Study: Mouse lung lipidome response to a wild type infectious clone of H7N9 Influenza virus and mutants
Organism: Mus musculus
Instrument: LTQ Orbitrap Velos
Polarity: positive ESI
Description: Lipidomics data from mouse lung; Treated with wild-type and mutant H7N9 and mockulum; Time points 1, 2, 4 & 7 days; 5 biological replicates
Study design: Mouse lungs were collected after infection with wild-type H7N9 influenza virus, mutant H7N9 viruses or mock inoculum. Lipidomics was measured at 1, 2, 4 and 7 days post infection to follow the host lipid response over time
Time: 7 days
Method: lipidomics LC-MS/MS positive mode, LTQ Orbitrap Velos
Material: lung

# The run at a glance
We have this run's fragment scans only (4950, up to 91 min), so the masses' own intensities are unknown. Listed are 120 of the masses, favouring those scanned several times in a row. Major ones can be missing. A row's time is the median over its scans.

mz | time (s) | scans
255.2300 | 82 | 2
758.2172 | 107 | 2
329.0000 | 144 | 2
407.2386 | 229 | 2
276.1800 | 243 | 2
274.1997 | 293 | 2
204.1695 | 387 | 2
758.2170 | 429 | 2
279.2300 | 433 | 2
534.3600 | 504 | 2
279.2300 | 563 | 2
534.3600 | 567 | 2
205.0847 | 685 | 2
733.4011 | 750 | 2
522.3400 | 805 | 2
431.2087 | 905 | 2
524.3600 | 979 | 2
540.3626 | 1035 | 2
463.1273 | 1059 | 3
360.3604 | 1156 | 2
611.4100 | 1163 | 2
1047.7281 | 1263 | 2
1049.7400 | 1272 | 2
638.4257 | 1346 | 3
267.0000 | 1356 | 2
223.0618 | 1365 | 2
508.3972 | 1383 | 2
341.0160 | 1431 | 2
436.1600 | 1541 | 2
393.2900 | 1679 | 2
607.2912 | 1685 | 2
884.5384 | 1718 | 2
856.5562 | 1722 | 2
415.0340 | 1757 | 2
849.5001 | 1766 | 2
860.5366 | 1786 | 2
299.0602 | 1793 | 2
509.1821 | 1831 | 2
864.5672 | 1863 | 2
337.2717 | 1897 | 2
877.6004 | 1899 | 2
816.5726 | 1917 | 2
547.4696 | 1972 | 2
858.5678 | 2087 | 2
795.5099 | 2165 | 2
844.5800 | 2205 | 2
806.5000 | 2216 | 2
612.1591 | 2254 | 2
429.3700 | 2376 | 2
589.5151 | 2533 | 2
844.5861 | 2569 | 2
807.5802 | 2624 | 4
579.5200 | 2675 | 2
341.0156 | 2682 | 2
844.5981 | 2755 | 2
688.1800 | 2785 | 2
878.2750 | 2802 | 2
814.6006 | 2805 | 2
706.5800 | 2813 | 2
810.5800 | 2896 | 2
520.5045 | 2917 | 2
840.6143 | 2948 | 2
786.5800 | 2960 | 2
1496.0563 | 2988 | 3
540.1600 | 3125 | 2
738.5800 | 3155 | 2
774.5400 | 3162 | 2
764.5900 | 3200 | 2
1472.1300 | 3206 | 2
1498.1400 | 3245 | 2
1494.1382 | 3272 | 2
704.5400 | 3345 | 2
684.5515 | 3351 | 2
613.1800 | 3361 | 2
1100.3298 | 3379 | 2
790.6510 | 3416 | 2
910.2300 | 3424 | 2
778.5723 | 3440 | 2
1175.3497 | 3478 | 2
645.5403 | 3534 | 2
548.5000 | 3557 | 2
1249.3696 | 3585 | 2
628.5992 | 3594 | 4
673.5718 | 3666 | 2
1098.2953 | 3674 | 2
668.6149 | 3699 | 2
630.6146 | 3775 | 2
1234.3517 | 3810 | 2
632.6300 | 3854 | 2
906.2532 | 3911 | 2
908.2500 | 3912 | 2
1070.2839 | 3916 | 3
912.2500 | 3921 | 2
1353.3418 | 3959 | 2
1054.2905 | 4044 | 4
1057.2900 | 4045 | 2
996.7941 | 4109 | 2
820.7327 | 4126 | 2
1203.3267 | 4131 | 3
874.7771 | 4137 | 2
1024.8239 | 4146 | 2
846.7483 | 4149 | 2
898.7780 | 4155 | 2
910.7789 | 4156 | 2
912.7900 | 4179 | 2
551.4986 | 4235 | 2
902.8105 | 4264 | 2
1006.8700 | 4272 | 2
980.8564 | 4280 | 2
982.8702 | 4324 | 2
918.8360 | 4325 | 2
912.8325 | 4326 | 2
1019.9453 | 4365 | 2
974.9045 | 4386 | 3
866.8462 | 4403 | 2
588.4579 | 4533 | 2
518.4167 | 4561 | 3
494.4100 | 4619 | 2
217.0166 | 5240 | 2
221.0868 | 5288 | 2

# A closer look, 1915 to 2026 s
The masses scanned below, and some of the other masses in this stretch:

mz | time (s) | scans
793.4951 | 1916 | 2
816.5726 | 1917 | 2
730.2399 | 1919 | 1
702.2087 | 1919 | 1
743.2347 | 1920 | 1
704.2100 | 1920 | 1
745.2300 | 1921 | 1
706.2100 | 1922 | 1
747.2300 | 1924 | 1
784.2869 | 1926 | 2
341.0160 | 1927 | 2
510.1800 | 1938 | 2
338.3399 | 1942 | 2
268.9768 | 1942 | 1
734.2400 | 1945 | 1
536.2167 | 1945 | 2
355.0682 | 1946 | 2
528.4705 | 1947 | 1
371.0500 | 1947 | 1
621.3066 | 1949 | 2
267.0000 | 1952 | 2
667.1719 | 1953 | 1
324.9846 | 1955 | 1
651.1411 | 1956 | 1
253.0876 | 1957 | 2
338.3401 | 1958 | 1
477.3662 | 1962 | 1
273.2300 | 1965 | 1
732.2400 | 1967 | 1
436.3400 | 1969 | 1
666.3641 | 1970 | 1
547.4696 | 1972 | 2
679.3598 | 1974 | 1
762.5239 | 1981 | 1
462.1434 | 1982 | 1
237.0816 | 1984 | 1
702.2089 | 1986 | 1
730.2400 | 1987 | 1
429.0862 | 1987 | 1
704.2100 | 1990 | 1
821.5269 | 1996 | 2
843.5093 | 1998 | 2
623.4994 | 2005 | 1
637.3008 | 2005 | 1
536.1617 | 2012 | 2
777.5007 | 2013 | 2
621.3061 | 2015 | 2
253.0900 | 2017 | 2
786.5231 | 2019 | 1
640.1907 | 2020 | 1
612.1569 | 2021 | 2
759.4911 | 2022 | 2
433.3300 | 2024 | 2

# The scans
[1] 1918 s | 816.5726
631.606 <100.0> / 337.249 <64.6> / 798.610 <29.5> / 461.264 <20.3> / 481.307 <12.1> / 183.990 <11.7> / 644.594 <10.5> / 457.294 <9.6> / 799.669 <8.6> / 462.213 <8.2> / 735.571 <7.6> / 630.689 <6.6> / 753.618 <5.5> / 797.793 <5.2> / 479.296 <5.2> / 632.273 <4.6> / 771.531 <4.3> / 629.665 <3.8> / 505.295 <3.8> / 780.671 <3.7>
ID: Tentative composition C44H83NO10P+. A better scan would help confirm this.

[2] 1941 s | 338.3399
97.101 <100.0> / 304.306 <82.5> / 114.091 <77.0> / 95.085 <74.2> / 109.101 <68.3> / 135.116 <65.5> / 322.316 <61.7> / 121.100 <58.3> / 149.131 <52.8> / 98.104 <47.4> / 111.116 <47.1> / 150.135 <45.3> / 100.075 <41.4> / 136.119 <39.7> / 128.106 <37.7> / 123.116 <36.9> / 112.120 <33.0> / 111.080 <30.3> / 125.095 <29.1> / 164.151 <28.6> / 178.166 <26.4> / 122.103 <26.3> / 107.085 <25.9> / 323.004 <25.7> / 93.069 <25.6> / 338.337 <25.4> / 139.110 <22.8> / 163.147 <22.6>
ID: Likely formula C22H43NO ([M+H]+, ion C22H44NO+).
Peaks: m/z 93.069 C7H9+; m/z 95.085 C7H11+; m/z 97.101 C7H13+; m/z 100.075 C5H10NO+; m/z 107.085 C8H11+; m/z 109.101 C8H13+; m/z 111.080 C7H11O+; m/z 111.116 C8H15+; m/z 114.091 C6H12NO+; m/z 121.100 C9H13+; m/z 123.116 C9H15+; m/z 125.095 C8H13O+; m/z 128.106 C7H14NO+; m/z 135.116 C10H15+; m/z 139.110 C9H15O+; m/z 149.131 C11H17+; m/z 163.147 C12H19+; m/z 338.337 C22H44NO+ precursor

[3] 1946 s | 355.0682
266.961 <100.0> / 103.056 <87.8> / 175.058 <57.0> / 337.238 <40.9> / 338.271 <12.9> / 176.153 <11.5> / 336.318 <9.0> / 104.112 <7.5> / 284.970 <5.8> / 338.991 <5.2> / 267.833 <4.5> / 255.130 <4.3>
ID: Likely siloxane background ion. A better scan would help confirm this.

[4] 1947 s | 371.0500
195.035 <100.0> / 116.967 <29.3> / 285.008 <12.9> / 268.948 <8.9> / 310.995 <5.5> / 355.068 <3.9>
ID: Tentative formulas, best first: C15H13F2N2O5S+ 0.49.

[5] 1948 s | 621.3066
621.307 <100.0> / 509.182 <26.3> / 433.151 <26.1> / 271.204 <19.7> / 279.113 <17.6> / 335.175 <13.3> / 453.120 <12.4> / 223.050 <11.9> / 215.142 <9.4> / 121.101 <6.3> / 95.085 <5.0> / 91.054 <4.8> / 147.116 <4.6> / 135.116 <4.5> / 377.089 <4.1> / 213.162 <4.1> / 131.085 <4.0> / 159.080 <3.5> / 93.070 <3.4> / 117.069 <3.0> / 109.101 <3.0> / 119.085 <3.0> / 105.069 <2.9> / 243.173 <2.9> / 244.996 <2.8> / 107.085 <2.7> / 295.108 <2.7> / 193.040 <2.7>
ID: Likely formula C33H50O7P2 ([M+H]+, ion C33H51O7P2+). Likely class: Benzene and substituted derivatives.
Peaks: m/z 91.054 C7H7+; m/z 93.070 C7H9+; m/z 95.085 C7H11+; m/z 105.069 C8H9+; m/z 107.085 C8H11+; m/z 109.101 C8H13+; m/z 117.069 C9H9+; m/z 119.085 C9H11+; m/z 121.101 C9H13+; m/z 131.085 C10H11+; m/z 135.116 C10H15+; m/z 147.116 C11H15+; m/z 159.080 C11H11O+; m/z 213.162 C16H21+; m/z 215.142 C15H19O+; m/z 223.050 C11H12O3P+; m/z 243.173 C17H23O+; m/z 244.996 C5H11O7P2+; m/z 271.204 C19H27O+; m/z 279.113 C15H20O3P+; m/z 295.108 C15H20O4P+; m/z 335.175 C19H28O3P+; m/z 377.089 C15H23O7P2+; m/z 433.151 C19H31O7P2+; m/z 453.120 C21H27O7P2+; m/z 509.182 C25H35O7P2+; m/z 621.307 C33H51O7P2+ precursor

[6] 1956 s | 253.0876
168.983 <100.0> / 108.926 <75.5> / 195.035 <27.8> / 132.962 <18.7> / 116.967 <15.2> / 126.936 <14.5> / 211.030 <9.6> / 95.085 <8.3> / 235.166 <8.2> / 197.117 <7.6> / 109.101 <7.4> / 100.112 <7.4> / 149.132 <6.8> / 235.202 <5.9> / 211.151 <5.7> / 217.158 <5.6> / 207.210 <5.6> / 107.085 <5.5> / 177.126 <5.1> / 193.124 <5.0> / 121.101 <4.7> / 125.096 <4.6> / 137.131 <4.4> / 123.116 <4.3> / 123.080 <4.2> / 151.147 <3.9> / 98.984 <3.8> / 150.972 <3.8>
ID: By mass alone: 149.132 C11H17+, 109.101 C8H13+, 107.085 C8H11+, 95.085 C7H11+.

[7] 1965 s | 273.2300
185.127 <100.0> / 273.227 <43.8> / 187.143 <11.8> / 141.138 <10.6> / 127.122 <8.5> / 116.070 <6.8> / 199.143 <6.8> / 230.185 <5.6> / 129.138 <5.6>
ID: By mass alone: 141.138 C8H17N2+, 129.138 C7H17N2+, 127.122 C7H15N2+.

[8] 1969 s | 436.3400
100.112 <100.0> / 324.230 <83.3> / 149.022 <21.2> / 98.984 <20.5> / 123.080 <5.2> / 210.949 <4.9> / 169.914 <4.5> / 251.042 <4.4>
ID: By mass alone: 123.080 C8H11O+, 100.112 C6H14N+.

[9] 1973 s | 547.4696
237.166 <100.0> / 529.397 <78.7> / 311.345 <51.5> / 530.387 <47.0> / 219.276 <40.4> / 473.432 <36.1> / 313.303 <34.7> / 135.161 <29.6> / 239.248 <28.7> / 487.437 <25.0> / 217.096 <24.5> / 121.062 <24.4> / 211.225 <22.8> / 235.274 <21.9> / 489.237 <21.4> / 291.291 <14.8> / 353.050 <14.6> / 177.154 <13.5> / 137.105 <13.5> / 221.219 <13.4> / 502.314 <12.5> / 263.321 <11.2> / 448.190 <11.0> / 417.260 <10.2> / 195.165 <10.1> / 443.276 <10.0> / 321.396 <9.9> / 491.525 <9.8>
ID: Ion formula C35H63O4+; adduct and structure open. A better scan would help confirm this. Some main peaks are unassigned, so the spectrum may be mixed.

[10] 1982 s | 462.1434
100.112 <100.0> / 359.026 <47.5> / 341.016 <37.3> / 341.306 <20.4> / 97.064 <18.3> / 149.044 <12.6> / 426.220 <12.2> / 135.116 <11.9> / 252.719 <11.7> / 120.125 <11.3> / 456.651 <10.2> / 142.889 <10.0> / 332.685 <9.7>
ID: Likely siloxane background ion.

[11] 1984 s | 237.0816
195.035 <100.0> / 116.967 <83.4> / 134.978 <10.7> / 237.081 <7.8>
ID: Likely inorganic or metal-containing ion.

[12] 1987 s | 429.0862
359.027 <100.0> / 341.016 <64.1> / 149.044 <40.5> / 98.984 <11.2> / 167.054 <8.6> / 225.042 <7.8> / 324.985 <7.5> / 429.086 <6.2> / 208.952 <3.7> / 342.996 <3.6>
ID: Likely siloxane background ion.

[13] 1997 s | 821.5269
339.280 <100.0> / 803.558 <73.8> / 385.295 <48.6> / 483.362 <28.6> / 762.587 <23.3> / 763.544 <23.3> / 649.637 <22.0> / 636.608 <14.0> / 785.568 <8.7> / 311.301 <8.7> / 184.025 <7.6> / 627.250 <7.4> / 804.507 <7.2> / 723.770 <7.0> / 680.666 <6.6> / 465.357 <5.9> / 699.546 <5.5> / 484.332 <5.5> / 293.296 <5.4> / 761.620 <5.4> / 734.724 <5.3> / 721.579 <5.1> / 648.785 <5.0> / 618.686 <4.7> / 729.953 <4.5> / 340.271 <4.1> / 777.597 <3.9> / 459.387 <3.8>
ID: Tentative composition C46H78O10P+. A better scan would help confirm this.

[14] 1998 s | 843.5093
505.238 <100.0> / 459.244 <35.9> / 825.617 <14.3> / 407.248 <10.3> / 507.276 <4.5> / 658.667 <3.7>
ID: Tentative composition C46H77NaO10P+. A better scan would help confirm this.

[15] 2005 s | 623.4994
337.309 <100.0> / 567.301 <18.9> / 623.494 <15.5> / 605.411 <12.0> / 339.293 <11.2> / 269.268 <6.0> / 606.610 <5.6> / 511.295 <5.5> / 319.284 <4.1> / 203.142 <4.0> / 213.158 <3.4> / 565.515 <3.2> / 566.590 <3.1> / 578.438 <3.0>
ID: Likely formula C41H68O5 ([M+H-H2O]+, ion C41H67O4+). Likely class: Glycerolipids. A better scan would help confirm this.
Peaks: m/z 319.284 C18H39O4+; m/z 337.309 C22H41O2+; m/z 623.494 C41H67O4+ precursor

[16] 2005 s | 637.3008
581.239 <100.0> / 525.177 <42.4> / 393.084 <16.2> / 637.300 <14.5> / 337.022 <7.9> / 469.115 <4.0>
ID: Neutral losses: C4H8 to 581.239. Tentative formulas, best first: C27H50NaO15+ 0.11.

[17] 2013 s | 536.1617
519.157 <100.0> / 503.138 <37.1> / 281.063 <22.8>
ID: Likely siloxane background ion. A better scan would help confirm this.

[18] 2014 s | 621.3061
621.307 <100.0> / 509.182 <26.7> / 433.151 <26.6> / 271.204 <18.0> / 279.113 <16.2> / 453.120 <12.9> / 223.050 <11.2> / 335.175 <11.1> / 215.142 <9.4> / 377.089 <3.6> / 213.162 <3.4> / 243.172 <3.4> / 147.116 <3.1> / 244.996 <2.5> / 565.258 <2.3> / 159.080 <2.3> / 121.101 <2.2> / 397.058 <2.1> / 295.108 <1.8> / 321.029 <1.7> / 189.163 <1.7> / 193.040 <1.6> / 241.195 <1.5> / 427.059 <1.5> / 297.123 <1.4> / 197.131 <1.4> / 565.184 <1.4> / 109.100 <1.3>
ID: Likely formula C33H50O7P2 ([M+H]+, ion C33H51O7P2+). Likely class: Benzene and substituted derivatives.
Peaks: m/z 109.100 C8H13+; m/z 121.101 C9H13+; m/z 147.116 C11H15+; m/z 159.080 C11H11O+; m/z 189.163 C14H21+; m/z 197.131 C15H17+; m/z 213.162 C16H21+; m/z 215.142 C15H19O+; m/z 223.050 C11H12O3P+; m/z 241.195 C18H25+; m/z 243.172 C17H23O+; m/z 244.996 C5H11O7P2+; m/z 271.204 C19H27O+; m/z 279.113 C15H20O3P+; m/z 295.108 C15H20O4P+; m/z 297.123 C15H22O4P+; m/z 321.029 C18H10O4P+; m/z 335.175 C19H28O3P+; m/z 377.089 C15H23O7P2+; m/z 397.058 C17H19O7P2+; m/z 433.151 C19H31O7P2+; m/z 453.120 C21H27O7P2+; m/z 509.182 C25H35O7P2+; m/z 621.307 C33H51O7P2+ precursor

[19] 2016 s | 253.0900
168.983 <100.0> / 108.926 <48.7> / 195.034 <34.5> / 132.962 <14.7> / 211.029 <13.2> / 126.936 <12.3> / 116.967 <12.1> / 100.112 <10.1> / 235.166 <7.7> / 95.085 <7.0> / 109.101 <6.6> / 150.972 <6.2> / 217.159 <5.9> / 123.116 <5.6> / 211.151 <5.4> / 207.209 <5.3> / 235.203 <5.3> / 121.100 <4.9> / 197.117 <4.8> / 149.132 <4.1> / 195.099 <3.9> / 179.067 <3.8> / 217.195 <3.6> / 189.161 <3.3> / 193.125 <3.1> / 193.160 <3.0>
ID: By mass alone: 123.116 C9H15+, 109.101 C8H13+, 95.085 C7H11+.

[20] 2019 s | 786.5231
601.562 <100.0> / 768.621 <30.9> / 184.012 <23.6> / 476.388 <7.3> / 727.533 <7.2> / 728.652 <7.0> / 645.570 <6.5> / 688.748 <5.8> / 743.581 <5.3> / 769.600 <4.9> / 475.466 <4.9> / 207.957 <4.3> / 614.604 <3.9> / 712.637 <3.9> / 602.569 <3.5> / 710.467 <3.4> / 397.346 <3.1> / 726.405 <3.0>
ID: Tentative composition C42H77NO10P+.

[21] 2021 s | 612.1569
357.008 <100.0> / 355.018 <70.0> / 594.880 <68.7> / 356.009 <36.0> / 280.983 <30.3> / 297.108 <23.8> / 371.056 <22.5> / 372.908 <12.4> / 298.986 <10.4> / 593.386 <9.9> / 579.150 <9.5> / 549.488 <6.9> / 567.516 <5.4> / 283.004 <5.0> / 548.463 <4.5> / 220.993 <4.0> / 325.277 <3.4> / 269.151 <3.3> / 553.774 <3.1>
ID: Likely siloxane background ion. A better scan would help confirm this.

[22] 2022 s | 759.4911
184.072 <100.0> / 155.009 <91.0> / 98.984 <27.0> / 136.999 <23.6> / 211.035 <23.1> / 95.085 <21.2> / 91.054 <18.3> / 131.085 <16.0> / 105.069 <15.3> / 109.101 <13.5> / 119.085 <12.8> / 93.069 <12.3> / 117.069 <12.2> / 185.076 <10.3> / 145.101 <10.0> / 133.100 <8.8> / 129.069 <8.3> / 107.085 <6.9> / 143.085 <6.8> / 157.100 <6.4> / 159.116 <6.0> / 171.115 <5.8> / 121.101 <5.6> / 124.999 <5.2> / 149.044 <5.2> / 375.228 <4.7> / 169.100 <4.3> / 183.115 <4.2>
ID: By mass alone: 171.115 C13H15+, 159.116 C12H15+, 157.100 C12H13+, 145.101 C11H13+, 143.085 C11H11+, 133.100 C10H13+, 131.085 C10H11+, 129.069 C10H9+, 121.101 C9H13+, 119.085 C9H11+, 117.069 C9H9+, 109.101 C8H13+, 107.085 C8H11+, 105.069 C8H9+, 95.085 C7H11+, 93.069 C7H9+, 91.054 C7H7+. Commonly read as 91.054 (benzyl or tropylium), though other structures fit. Tentative formulas, best first: C44H72O8P+ 0.40.

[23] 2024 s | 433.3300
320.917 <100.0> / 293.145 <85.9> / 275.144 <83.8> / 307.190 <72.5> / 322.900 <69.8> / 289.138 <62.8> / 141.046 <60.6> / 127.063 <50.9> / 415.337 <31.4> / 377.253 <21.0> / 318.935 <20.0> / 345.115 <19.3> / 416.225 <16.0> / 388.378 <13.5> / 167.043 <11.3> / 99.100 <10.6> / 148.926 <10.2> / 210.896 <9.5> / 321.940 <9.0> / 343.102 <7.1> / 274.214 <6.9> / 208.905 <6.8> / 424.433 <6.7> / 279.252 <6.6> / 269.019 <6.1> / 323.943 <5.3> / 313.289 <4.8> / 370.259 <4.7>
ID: Tentative composition C27H45O4+. A better scan would help confirm this. Some main peaks are unassigned, so the spectrum may be mixed.

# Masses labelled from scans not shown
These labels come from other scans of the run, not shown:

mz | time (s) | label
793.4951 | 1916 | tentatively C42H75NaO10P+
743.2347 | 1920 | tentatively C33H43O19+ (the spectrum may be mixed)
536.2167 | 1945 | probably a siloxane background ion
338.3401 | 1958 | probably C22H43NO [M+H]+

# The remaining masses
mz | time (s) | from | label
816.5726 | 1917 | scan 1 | tentatively C44H83NO10P+
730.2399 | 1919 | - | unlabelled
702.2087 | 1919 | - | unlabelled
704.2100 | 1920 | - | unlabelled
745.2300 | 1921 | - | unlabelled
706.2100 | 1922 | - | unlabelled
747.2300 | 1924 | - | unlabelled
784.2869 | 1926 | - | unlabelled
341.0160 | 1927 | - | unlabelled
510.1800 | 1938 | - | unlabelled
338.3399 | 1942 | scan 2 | probably C22H43NO [M+H]+
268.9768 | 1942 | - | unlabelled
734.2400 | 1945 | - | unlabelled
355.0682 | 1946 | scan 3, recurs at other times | probably a siloxane background ion (perhaps background, or a peak's tail)
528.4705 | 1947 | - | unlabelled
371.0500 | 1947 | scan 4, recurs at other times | unlabelled (perhaps background, or a peak's tail)
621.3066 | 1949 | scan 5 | probably C33H50O7P2 [M+H]+
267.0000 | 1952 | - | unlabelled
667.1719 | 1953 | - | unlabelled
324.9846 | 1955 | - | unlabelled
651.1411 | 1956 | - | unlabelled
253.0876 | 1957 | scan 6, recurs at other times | unlabelled (perhaps background, or a peak's tail)
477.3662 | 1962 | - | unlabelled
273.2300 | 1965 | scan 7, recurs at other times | unlabelled (perhaps background, or a peak's tail)
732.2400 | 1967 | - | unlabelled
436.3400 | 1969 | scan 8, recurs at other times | unlabelled (perhaps background, or a peak's tail)
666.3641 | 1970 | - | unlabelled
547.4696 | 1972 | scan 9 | probably C35H63O4+ (the spectrum may be mixed)
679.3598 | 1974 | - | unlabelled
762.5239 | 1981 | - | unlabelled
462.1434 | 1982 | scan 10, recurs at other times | probably a siloxane background ion (perhaps background, or a peak's tail)
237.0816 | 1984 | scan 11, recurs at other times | probably an inorganic or metal-containing ion (perhaps background, or a peak's tail)
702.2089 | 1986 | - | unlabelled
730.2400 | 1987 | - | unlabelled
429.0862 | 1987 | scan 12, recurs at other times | probably a siloxane background ion (perhaps background, or a peak's tail)
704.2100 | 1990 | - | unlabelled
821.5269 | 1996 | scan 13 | tentatively C46H78O10P+
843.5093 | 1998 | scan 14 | tentatively C46H77NaO10P+
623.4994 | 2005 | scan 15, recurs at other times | probably C41H68O5 [M+H-H2O]+ (perhaps background, or a peak's tail)
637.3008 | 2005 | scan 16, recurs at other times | unlabelled (perhaps background, or a peak's tail)
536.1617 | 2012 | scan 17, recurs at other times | probably a siloxane background ion (perhaps background, or a peak's tail)
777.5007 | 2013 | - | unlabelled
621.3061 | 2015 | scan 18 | probably C33H50O7P2 [M+H]+
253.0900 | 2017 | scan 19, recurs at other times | unlabelled (perhaps background, or a peak's tail)
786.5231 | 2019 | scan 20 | tentatively C42H77NO10P+
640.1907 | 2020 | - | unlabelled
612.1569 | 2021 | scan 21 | probably a siloxane background ion
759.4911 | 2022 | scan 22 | unlabelled
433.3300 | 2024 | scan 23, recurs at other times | tentatively C27H45O4+ (the spectrum may be mixed) (perhaps background, or a peak's tail)